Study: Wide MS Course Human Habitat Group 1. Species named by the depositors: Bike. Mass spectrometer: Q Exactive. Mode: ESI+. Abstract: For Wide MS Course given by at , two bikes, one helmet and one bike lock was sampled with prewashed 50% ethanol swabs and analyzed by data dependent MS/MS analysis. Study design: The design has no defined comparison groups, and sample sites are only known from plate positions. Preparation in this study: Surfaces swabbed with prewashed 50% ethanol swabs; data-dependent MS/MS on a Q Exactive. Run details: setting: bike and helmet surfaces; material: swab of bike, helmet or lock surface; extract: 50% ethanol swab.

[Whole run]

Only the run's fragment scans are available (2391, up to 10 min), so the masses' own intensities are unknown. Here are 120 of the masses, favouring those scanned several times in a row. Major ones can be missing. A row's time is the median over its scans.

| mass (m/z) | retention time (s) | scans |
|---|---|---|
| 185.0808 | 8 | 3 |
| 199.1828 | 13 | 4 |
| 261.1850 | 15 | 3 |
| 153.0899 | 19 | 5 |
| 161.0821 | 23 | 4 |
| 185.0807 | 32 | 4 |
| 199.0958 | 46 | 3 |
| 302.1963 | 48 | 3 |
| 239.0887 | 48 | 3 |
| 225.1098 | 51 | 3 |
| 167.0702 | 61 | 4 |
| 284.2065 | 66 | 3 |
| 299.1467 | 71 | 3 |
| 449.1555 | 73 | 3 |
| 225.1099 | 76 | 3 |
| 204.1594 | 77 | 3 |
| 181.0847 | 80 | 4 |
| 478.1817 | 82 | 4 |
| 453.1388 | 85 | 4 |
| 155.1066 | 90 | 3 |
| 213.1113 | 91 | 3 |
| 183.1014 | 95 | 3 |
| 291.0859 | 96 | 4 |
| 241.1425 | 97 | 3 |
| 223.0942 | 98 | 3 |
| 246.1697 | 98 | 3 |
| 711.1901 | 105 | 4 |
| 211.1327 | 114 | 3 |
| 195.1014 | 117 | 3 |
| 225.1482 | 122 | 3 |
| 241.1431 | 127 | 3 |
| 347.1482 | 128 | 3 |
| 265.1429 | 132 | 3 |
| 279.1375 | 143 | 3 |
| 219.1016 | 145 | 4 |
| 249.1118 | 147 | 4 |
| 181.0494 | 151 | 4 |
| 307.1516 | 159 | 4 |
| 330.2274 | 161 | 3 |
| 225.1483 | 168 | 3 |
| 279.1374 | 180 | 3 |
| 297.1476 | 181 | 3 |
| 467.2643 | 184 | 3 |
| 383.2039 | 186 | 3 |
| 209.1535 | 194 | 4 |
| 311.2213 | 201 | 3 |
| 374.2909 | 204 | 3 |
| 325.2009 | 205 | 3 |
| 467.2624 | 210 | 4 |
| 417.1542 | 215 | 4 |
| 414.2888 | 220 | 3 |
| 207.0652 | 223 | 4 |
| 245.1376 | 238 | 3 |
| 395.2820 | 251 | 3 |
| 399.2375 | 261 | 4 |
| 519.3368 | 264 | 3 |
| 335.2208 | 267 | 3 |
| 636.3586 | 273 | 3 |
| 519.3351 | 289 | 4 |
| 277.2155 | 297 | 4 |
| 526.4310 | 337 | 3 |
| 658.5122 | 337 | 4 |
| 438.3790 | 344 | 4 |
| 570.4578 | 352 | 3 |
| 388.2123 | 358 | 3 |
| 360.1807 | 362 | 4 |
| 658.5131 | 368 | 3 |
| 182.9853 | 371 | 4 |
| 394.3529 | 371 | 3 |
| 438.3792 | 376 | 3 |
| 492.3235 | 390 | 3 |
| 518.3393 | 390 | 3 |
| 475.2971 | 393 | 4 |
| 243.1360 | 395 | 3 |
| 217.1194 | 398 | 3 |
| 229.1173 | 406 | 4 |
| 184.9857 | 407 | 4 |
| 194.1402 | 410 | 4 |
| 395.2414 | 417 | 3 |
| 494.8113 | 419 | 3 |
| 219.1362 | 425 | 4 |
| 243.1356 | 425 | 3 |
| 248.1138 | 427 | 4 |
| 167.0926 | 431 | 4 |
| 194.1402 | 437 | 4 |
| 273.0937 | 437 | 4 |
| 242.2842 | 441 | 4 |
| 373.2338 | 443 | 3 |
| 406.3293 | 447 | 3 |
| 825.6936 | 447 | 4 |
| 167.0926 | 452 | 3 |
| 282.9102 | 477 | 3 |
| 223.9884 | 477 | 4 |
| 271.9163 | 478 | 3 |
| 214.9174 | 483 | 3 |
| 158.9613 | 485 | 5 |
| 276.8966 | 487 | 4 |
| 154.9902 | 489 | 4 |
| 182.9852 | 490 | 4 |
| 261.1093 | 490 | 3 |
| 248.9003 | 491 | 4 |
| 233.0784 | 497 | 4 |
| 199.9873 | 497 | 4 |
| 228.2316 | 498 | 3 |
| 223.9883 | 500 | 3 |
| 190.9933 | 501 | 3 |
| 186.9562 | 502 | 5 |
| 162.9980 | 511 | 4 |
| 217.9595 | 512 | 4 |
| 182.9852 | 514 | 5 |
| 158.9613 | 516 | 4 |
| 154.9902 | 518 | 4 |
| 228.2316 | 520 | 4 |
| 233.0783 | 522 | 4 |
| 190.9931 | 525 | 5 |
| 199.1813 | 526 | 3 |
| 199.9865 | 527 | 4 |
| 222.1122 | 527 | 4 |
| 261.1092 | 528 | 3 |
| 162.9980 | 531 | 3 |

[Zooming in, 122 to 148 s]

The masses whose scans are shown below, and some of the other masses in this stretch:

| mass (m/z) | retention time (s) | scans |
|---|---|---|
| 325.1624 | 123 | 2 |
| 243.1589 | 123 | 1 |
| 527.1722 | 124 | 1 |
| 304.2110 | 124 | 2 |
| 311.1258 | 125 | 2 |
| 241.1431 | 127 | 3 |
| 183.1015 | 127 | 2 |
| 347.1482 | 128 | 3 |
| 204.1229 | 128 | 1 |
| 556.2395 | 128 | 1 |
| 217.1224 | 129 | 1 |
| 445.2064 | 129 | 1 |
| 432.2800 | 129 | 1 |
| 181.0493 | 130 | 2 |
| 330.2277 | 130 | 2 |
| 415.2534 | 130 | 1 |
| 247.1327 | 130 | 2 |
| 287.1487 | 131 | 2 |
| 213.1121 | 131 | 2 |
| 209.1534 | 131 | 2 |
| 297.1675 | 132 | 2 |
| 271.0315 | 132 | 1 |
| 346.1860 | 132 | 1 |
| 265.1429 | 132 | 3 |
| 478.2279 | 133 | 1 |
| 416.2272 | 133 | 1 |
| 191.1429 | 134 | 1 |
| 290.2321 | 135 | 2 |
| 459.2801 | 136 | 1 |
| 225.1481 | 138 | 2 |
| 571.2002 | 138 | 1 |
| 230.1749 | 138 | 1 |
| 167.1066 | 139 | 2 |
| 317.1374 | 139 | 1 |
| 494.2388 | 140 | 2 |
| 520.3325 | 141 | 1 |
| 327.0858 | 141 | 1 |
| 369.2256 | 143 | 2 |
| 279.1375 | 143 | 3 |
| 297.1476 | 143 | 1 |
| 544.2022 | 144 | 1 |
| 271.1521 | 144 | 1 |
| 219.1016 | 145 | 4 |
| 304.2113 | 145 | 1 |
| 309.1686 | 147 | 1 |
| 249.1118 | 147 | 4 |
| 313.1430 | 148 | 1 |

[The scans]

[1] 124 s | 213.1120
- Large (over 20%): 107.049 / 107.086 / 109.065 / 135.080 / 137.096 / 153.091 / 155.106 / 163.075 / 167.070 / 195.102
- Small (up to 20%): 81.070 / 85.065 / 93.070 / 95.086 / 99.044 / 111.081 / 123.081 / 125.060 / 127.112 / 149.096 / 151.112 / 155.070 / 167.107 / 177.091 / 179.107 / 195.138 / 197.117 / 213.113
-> Composition C11H17O4+; not identified further. Estimated probability 1.00.
Peak formulas, by exact mass:
- 213.113 C11H17O4+ precursor
- 195.102 C11H15O3+ (H2O lost)
- 177.091 C11H13O2+ (2 H2O lost)
- 167.107 C10H15O2+ (CH2O2 lost)
- 167.070 C9H11O3+ (C2H6O lost)
- 163.075 C10H11O2+
- 155.106 C9H15O2+ (C2H2O2 lost)
- 155.070 C8H11O3+ (C3H6O lost)
- 153.091 C9H13O2+ (C2H4O2 lost)
- 151.112 C10H15O+ (CH2O3 lost)
- 137.096 C9H13O+ (C2H4O3 lost)
- 127.112 C8H15O+ (C3H2O3 lost)
- 125.060 C7H9O2+ (C4H8O2 lost)
- 111.081 C7H11O+
- 109.065 C7H9O+
- 107.086 C8H11+
- 107.049 C7H7O+
- 99.044 C5H7O2+
- 95.086 C7H11+
- 93.070 C7H9+
- 85.065 C5H9O+
- 81.070 C6H9+

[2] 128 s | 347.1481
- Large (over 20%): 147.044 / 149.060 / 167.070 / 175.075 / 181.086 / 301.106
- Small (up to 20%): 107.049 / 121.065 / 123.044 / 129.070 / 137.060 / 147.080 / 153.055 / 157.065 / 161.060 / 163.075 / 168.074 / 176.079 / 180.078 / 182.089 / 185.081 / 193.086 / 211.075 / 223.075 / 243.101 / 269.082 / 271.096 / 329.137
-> Composition C19H23O6+; not identified further. Estimated probability 1.00.
Peak formulas, by exact mass:
- 329.137 C19H21O5+ (H2O lost)
- 301.106 C17H17O5+ (C2H6O lost)
- 271.096 C16H15O4+ (C3H8O2 lost)
- 243.101 C15H15O3+
- 211.075 C14H11O2+
- 193.086 C11H13O3+
- 185.081 C9H13O4+
- 181.086 C10H13O3+
- 180.078 C10H12O3+•
- 175.075 C11H11O2+
- 167.070 C9H11O3+
- 163.075 C10H11O2+
- 161.060 C10H9O2+
- 157.065 C11H9O+
- 153.055 C8H9O3+
- 149.060 C9H9O2+
- 147.080 C10H11O+
- 147.044 C9H7O2+
- 137.060 C8H9O2+
- 129.070 C10H9+
- 123.044 C7H7O2+
- 121.065 C8H9O+
- 107.049 C7H7O+

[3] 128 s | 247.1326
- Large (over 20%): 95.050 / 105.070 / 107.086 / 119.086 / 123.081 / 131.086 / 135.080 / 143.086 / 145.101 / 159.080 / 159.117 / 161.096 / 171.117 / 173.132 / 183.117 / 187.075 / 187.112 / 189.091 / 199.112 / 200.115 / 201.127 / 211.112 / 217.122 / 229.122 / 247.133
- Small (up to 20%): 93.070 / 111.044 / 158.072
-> Composition C15H19O3+; not identified further. Estimated probability 1.00.
Peak formulas, by exact mass:
- 247.133 C15H19O3+ precursor
- 229.122 C15H17O2+ (H2O lost)
- 217.122 C14H17O2+ (CH2O lost)
- 211.112 C15H15O+ (2 H2O lost)
- 201.127 C14H17O+ (CH2O2 lost)
- 199.112 C14H15O+ (CH4O2 lost)
- 189.091 C12H13O2+ (C3H6O lost)
- 187.112 C13H15O+ (C2H4O2 lost)
- 187.075 C12H11O2+ (C3H8O lost)
- 183.117 C14H15+ (CH2O2 + H2O lost)
- 173.132 C13H17+ (C2H2O3 lost)
- 171.117 C13H15+ (C2H4O3 lost)
- 161.096 C11H13O+ (C4H6O2 lost)
- 159.117 C12H15+ (C3H4O3 lost)
- 159.080 C11H11O+ (C4H8O2 lost)
- 158.072 C11H10O+•
- 145.101 C11H13+
- 143.086 C11H11+
- 131.086 C10H11+
- 119.086 C9H11+
- 111.044 C6H7O2+
- 107.086 C8H11+
- 105.070 C8H9+
- 95.050 C6H7O+
- 93.070 C7H9+

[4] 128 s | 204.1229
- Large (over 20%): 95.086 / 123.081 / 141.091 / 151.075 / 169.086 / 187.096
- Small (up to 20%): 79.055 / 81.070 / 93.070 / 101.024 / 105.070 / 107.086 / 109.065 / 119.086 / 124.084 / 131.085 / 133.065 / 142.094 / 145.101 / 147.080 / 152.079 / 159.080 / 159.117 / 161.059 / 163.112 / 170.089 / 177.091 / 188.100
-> Composition C9H18NO4+; not identified further. Estimated probability 1.00.
Peak formulas, by exact mass:
- 187.096 C9H15O4+ (NH3 lost)
- 169.086 C9H13O3+ (H2O + NH3 lost)
- 151.075 C9H11O2+ (2 H2O + NH3 lost)
- 141.091 C8H13O2+ (CH5NO2 lost)
- 105.070 C8H9+
- 95.086 C7H11+
- 81.070 C6H9+
- 79.055 C6H7+

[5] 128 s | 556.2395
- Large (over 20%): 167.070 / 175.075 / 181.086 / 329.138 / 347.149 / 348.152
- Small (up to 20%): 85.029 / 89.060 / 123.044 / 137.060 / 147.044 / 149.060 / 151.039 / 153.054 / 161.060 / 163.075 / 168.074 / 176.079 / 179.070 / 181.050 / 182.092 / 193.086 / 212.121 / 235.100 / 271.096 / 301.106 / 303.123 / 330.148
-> Likely formula C26H34O12 ([M+NH4]+, ion C26H38NO12+). Estimated probability 0.99.
Peak formulas, by exact mass:
- 347.149 C19H23O6+
- 329.138 C19H21O5+
- 303.123 C17H19O5+
- 301.106 C17H17O5+
- 271.096 C16H15O4+
- 193.086 C11H13O3+
- 181.086 C10H13O3+
- 181.050 C9H9O4+
- 179.070 C10H11O3+
- 175.075 C11H11O2+
- 167.070 C9H11O3+
- 163.075 C10H11O2+
- 153.054 C8H9O3+
- 151.039 C8H7O3+
- 149.060 C9H9O2+
- 147.044 C9H7O2+
- 137.060 C8H9O2+
- 123.044 C7H7O2+
- 85.029 C4H5O2+

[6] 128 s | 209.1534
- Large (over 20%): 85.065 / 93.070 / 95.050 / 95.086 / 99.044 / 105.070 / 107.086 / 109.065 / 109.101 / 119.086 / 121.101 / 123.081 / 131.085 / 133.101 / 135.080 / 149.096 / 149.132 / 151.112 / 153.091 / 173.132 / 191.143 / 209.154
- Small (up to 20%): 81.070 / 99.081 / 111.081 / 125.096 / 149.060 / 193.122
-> Composition C13H21O2+; not identified further. Estimated probability 1.00.
Peak formulas, by exact mass:
- 209.154 C13H21O2+ precursor
- 193.122 C12H17O2+ (CH4 lost)
- 191.143 C13H19O+ (H2O lost)
- 173.132 C13H17+ (2 H2O lost)
- 153.091 C9H13O2+ (C4H8 lost)
- 151.112 C10H15O+ (C3H6O lost)
- 149.132 C11H17+ (C2H4O2 lost)
- 133.101 C10H13+ (C3H8O2 lost)
- 131.085 C10H11+
- 119.086 C9H11+ (C4H10O2 lost)
- 111.081 C7H11O+ (C6H10O lost)
- 109.101 C8H13+
- 109.065 C7H9O+
- 107.086 C8H11+
- 105.070 C8H9+
- 99.081 C6H11O+
- 99.044 C5H7O2+
- 95.086 C7H11+
- 95.050 C6H7O+
- 93.070 C7H9+
- 85.065 C5H9O+
- 81.070 C6H9+

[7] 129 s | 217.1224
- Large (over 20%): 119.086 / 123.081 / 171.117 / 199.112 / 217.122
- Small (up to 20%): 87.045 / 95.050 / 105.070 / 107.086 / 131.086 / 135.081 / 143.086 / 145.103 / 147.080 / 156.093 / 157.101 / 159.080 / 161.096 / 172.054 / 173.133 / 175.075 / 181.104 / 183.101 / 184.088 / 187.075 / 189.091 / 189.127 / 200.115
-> Composition C14H17O2+; not identified further. Estimated probability 0.99.
Peak formulas, by exact mass:
- 217.122 C14H17O2+ precursor
- 199.112 C14H15O+ (H2O lost)
- 189.127 C13H17O+ (CO lost)
- 189.091 C12H13O2+ (C2H4 lost)
- 187.075 C12H11O2+ (C2H6 lost)
- 175.075 C11H11O2+ (C3H6 lost)
- 173.133 C13H17+ (CO2 lost)
- 171.117 C13H15+ (CH2O2 lost)
- 161.096 C11H13O+ (C3H4O lost)
- 159.080 C11H11O+ (C3H6O lost)
- 157.101 C12H13+ (C2H4O2 lost)
- 156.093 C12H12+•
- 147.080 C10H11O+ (C4H6O lost)
- 143.086 C11H11+ (C3H6O2 lost)
- 131.086 C10H11+ (C4H6O2 lost)
- 119.086 C9H11+ (C5H6O2 lost)
- 107.086 C8H11+
- 105.070 C8H9+
- 95.050 C6H7O+
- 87.045 C4H7O2+

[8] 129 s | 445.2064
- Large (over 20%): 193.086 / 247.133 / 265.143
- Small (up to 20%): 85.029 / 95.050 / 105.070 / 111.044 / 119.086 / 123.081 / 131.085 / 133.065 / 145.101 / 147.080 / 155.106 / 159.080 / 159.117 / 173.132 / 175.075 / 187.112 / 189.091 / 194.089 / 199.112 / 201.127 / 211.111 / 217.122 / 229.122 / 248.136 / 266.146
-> Level 2: C21H32O10 | [M+H]+ | CC(C=CC1(O)C2(C)COC1(C)CC(OC1OC(CO)C(O)C(O)C1O)C2)=CC(=O)O Regioisomers cannot be ruled out by MS2.
Peak formulas, by exact mass:
- 265.143 C15H21O4+
- 247.133 C15H19O3+
- 229.122 C15H17O2+
- 217.122 C14H17O2+
- 211.111 C15H15O+
- 201.127 C14H17O+
- 199.112 C14H15O+
- 193.086 C11H13O3+
- 189.091 C12H13O2+
- 187.112 C13H15O+
- 175.075 C11H11O2+
- 173.132 C13H17+
- 159.117 C12H15+
- 159.080 C11H11O+
- 147.080 C10H11O+
- 145.101 C11H13+
- 133.065 C9H9O+
- 131.085 C10H11+
- 119.086 C9H11+
- 111.044 C6H7O2+
- 105.070 C8H9+
- 95.050 C6H7O+
- 85.029 C4H5O2+

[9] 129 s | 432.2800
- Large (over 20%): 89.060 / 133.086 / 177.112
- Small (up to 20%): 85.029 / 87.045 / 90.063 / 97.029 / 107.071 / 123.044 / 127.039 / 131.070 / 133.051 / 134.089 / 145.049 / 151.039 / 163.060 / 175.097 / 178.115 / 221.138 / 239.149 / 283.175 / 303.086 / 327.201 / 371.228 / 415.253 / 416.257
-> Likely Nonaethylene glycol, OCCOCCOCCOCCOCCOCCOCCOCCOCCO (C18H38O10, [M+NH4]+). Estimated probability 0.87.
Chance of each structure for C18H38O10 [M+NH4]+:
- Nonaethylene glycol, OCCOCCOCCOCCOCCOCCOCCOCCOCCO (0.87)
- something else (0.13)
Peak formulas, by exact mass:
- 415.253 C18H39O10+ (NH3 lost)
- 221.138 C10H21O5+ (*CCOCCOCCOCCOCCO)
- 177.112 C8H17O4+ (*CCOCCOCCOCCO)
- 145.049 C6H9O4+
- 133.086 C6H13O3+ (*CCOCCOCCO)
- 89.060 C4H9O2+ (*CCOCCO)
- 87.045 C4H7O2+
- 85.029 C4H5O2+

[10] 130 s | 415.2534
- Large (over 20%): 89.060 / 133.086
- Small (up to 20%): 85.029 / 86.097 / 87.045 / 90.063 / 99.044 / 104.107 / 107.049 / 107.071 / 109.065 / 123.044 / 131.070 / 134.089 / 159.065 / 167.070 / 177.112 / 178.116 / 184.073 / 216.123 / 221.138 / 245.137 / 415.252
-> Appears at about the same time as scan 9, and together they fit one molecule, C18H38O10, as [M+NH4]+ there and [M+H]+ here. [M+H]+ of C18H38O10. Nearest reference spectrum Nonaethylene glycol, OCCOCCOCCOCCOCCOCCOCCOCCOCCO; the fit is partial, so an isomer is as likely.
Peak formulas, by exact mass:
- 415.252 C18H39O10+ precursor
- 221.138 C10H21O5+
- 177.112 C8H17O4+
- 133.086 C6H13O3+
- 131.070 C6H11O3+
- 107.071 C4H11O3+
- 89.060 C4H9O2+
- 87.045 C4H7O2+

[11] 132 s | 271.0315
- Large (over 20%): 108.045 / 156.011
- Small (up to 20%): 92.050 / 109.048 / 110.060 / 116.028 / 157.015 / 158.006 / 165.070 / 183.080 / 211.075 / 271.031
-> Putatively sulfamethizole (C9H10N4O2S2, [M+H]+): Cc1nnc(NS(=O)(=O)c2ccc(N)cc2)s1.
Peak formulas, by exact mass:
- 271.031 C9H11N4O2S2+ precursor
- 156.011 C6H6NO2S+ (*S(=O)(=O)c1ccc(N)cc1)
- 116.028 C3H6N3S+
- 108.045 C6H6NO+
- 92.050 C6H6N+ (*c1ccc(N)cc1)

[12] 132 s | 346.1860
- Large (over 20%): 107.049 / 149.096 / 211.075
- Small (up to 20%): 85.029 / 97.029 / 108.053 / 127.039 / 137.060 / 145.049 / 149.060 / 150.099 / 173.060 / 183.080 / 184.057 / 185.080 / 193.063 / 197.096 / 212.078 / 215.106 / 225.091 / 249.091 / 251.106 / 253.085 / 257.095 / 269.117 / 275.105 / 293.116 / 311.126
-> Likely formula C16H24O7 ([M+NH4]+, ion C16H28NO7+). Estimated probability 0.99.
Chance of each structure for C16H24O7 [M+NH4]+:
- Rhododendrin, CC(CCc1ccc(O)cc1)OC1OC(CO)C(O)C(O)C1O (0.46)
- CC(O)CCc1ccc(OC2OC(CO)C(O)C(O)C2O)cc1 (0.17)
- something else (0.37)
Peak formulas, by exact mass:
- 215.106 C14H15O2+
- 173.060 C11H9O2+
- 145.049 C6H9O4+
- 127.039 C6H7O3+
- 107.049 C7H7O+
- 85.029 C4H5O2+

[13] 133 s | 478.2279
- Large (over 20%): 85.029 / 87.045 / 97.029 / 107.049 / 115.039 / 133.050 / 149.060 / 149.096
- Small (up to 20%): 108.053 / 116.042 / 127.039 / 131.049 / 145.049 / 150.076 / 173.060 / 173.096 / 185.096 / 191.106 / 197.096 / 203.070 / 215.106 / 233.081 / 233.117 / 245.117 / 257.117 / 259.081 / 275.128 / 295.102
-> Level 2: C21H32O11 | [M+NH4]+ | CC(CCc1ccc(O)cc1)OC1OC(COC2OCC(O)(CO)C2O)C(O)C(O)C1O Isomers are not excluded.
Peak formulas, by exact mass:
- 295.102 C11H19O9+
- 259.081 C11H15O7+
- 257.117 C16H17O3+
- 245.117 C15H17O3+
- 233.117 C14H17O3+
- 233.081 C13H13O4+
- 215.106 C14H15O2+
- 203.070 C12H11O3+
- 197.096 C14H13O+
- 191.106 C12H15O2+
- 185.096 C13H13O+
- 173.096 C12H13O+
- 173.060 C11H9O2+
- 150.076 C5H12NO4+
- 149.060 C9H9O2+
- 145.049 C6H9O4+
- 133.050 C5H9O4+
- 131.049 C9H7O+
- 127.039 C6H7O3+
- 115.039 C5H7O3+
- 107.049 C7H7O+
- 97.029 C5H5O2+
- 87.045 C4H7O2+
- 85.029 C4H5O2+

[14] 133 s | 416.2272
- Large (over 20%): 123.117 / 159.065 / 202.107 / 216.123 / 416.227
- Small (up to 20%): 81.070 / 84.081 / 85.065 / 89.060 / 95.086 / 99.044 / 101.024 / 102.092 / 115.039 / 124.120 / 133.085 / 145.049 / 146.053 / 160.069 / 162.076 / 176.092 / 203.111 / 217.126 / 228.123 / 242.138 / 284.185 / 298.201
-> Likely formula C20H33NO8 ([M+H]+, ion C20H34NO8+). Estimated probability 0.96.
Peak formulas, by exact mass:
- 416.227 C20H34NO8+ precursor
- 242.138 C12H20NO4+
- 216.123 C10H18NO4+
- 202.107 C9H16NO4+
- 176.092 C7H14NO4+
- 159.065 C7H11O4+
- 145.049 C6H9O4+
- 123.117 C9H15+
- 115.039 C5H7O3+
- 102.092 C5H12NO+
- 99.044 C5H7O2+
- 84.081 C5H10N+
- 81.070 C6H9+

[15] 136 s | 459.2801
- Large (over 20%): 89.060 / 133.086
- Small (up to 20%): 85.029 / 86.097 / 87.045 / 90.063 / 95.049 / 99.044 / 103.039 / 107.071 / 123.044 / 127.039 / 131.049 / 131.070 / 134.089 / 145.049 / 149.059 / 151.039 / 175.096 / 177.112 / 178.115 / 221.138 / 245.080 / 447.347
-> [M+H]+ of C20H42O11: decaethylene glycol, OCCOCCOCCOCCOCCOCCOCCOCCOCCOCCO. Estimated probability 0.90.
Chance of each structure for C20H42O11 [M+H]+:
- decaethylene glycol, OCCOCCOCCOCCOCCOCCOCCOCCOCCOCCO (0.90)
- something else (0.10)
Peak formulas, by exact mass:
- 177.112 C8H17O4+ (*CCOCCOCCOCCO)
- 133.086 C6H13O3+ (*CCOCCOCCO)
- 89.060 C4H9O2+ (*CCOCCO)
- 87.045 C4H7O2+

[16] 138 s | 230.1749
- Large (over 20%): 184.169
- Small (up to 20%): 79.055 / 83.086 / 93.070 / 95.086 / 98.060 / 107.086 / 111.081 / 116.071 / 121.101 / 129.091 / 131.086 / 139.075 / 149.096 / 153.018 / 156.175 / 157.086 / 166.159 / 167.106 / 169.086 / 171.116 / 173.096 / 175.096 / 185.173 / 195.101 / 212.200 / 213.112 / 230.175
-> Likely formula C12H23NO3 ([M+H]+, ion C12H24NO3+). Estimated probability 0.98.
Peak formulas, by exact mass:
- 230.175 C12H24NO3+ precursor
- 184.169 C11H22NO+ (CH2O2 lost)
- 166.159 C11H20N+ (CH2O2 + H2O lost)
- 157.086 C8H13O3+ (C4H11N lost)
- 111.081 C7H11O+
- 83.086 C6H11+

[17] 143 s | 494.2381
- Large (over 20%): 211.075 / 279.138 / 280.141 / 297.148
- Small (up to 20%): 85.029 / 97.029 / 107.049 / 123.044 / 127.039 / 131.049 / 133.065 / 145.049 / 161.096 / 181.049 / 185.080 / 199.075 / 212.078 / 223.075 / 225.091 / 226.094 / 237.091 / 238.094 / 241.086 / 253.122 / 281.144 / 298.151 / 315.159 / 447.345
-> Likely formula C25H32O9 ([M+NH4]+, ion C25H36NO9+).

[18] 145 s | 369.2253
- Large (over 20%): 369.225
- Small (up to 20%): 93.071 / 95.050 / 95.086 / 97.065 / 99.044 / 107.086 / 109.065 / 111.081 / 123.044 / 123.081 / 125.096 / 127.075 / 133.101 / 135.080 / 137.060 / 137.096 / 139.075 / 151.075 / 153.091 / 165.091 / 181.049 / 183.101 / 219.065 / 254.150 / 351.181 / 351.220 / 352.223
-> Ion formula probably C20H33O6+. This scan alone may not settle the call. Estimated probability 0.66.
Chance of each structure for C20H32O6 [M+H]+:
- Picronolide, CCC1OC(=O)C(C)C(=O)C(C)C(O)C(C)CC(C)C(=O)C=CC1(C)O (0.09)
- CCC1OC(=O)C(C)C(=O)C(C)C(O)C(C)(O)CC(C)C(=O)C=CC1C (0.04)
- something else (0.87)
Peak formulas, by exact mass:
- 369.225 C20H33O6+ precursor
- 183.101 C10H15O3+
- 181.049 C9H9O4+
- 165.091 C10H13O2+
- 153.091 C9H13O2+
- 151.075 C9H11O2+
- 139.075 C8H11O2+
- 137.096 C9H13O+
- 137.060 C8H9O2+
- 133.101 C10H13+
- 127.075 C7H11O2+
- 123.044 C7H7O2+
- 111.081 C7H11O+
- 109.065 C7H9O+
- 107.086 C8H11+
- 99.044 C5H7O2+
- 97.065 C6H9O+
- 95.086 C7H11+
- 95.050 C6H7O+
- 93.071 C7H9+

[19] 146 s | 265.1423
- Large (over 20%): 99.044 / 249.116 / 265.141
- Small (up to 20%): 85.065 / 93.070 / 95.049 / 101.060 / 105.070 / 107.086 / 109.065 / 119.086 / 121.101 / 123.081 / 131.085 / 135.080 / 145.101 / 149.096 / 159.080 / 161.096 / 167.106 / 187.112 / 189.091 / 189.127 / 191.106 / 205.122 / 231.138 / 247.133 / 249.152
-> Losses from the precursor: H2O to 247.133, C2H4O2 to 205.122, C6H10O4 to 119.086. Fragments with one fitting formula: 145.101 C11H13+, 131.085 C10H11+, 119.086 C9H11+, 109.065 C7H9O+, 107.086 C8H11+, 105.070 C8H9+, 101.060 C5H9O2+, 99.044 C5H7O2+, 95.049 C6H7O+, 93.070 C7H9+, 85.065 C5H9O+.

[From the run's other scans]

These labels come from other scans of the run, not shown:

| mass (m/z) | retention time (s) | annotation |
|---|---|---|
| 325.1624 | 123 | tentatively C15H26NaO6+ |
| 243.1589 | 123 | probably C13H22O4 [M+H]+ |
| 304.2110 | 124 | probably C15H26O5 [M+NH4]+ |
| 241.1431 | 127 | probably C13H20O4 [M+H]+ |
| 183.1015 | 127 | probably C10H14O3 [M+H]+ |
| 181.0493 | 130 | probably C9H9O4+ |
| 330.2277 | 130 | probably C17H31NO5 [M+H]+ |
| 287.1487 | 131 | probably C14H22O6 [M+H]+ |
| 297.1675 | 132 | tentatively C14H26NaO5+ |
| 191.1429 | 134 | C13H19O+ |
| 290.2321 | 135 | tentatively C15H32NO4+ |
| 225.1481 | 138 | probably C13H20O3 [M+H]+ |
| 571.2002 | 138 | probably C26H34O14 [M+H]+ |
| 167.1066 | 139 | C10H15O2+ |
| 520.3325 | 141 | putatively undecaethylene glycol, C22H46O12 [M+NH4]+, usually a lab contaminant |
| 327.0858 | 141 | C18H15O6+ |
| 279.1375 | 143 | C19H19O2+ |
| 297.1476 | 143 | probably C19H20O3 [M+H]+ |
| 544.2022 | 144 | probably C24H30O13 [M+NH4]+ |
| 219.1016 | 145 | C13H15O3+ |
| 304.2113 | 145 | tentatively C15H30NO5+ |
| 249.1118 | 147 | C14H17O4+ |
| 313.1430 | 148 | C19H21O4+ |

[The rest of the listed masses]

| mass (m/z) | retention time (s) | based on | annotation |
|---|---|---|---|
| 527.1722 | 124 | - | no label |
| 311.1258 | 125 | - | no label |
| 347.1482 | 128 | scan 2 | C19H23O6+ |
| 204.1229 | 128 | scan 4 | C9H18NO4+ |
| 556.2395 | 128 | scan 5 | probably C26H34O12 [M+NH4]+ |
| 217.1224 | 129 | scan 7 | C14H17O2+ |
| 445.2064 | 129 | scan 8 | putatively CC(C=CC1(O)C2(C)COC1(C)CC(OC1OC(CO)C(O)C(O)C1O)C2)=CC(=O)O or an isomer, C21H32O10 [M+H]+ |
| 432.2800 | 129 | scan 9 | likely Nonaethylene glycol, C18H38O10 [M+NH4]+, usually a lab contaminant |
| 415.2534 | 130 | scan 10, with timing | probably [M+H]+ of the molecule that gives 432.2800 (likely Nonaethylene glycol), usually a lab contaminant |
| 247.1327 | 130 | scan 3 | C15H19O3+ |
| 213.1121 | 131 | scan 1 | C11H17O4+ |
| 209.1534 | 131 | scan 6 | C13H21O2+ |
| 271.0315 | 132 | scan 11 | putatively sulfamethizole, C9H10N4O2S2 [M+H]+, often an added standard |
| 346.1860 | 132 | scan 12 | probably C16H24O7 [M+NH4]+ |
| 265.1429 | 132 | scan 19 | no label |
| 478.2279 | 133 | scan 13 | putatively CC(CCc1ccc(O)cc1)OC1OC(COC2OCC(O)(CO)C2O)C(O)C(O)C1O or an isomer, C21H32O11 [M+NH4]+ |
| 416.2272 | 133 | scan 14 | probably C20H33NO8 [M+H]+ |
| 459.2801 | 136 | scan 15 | decaethylene glycol, C20H42O11 [M+H]+, usually a lab contaminant |
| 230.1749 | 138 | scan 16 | probably C12H23NO3 [M+H]+ |
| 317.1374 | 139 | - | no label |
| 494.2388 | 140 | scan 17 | probably C25H32O9 [M+NH4]+ |
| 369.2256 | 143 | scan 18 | tentatively C20H33O6+ |
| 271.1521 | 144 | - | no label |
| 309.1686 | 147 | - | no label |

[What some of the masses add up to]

- At 129 s, 2 masses probably come from one molecule, likely Nonaethylene glycol (C18H38O10), usually a lab contaminant: 432.2800 [M+NH4]+ and 415.2534 [M+H]+.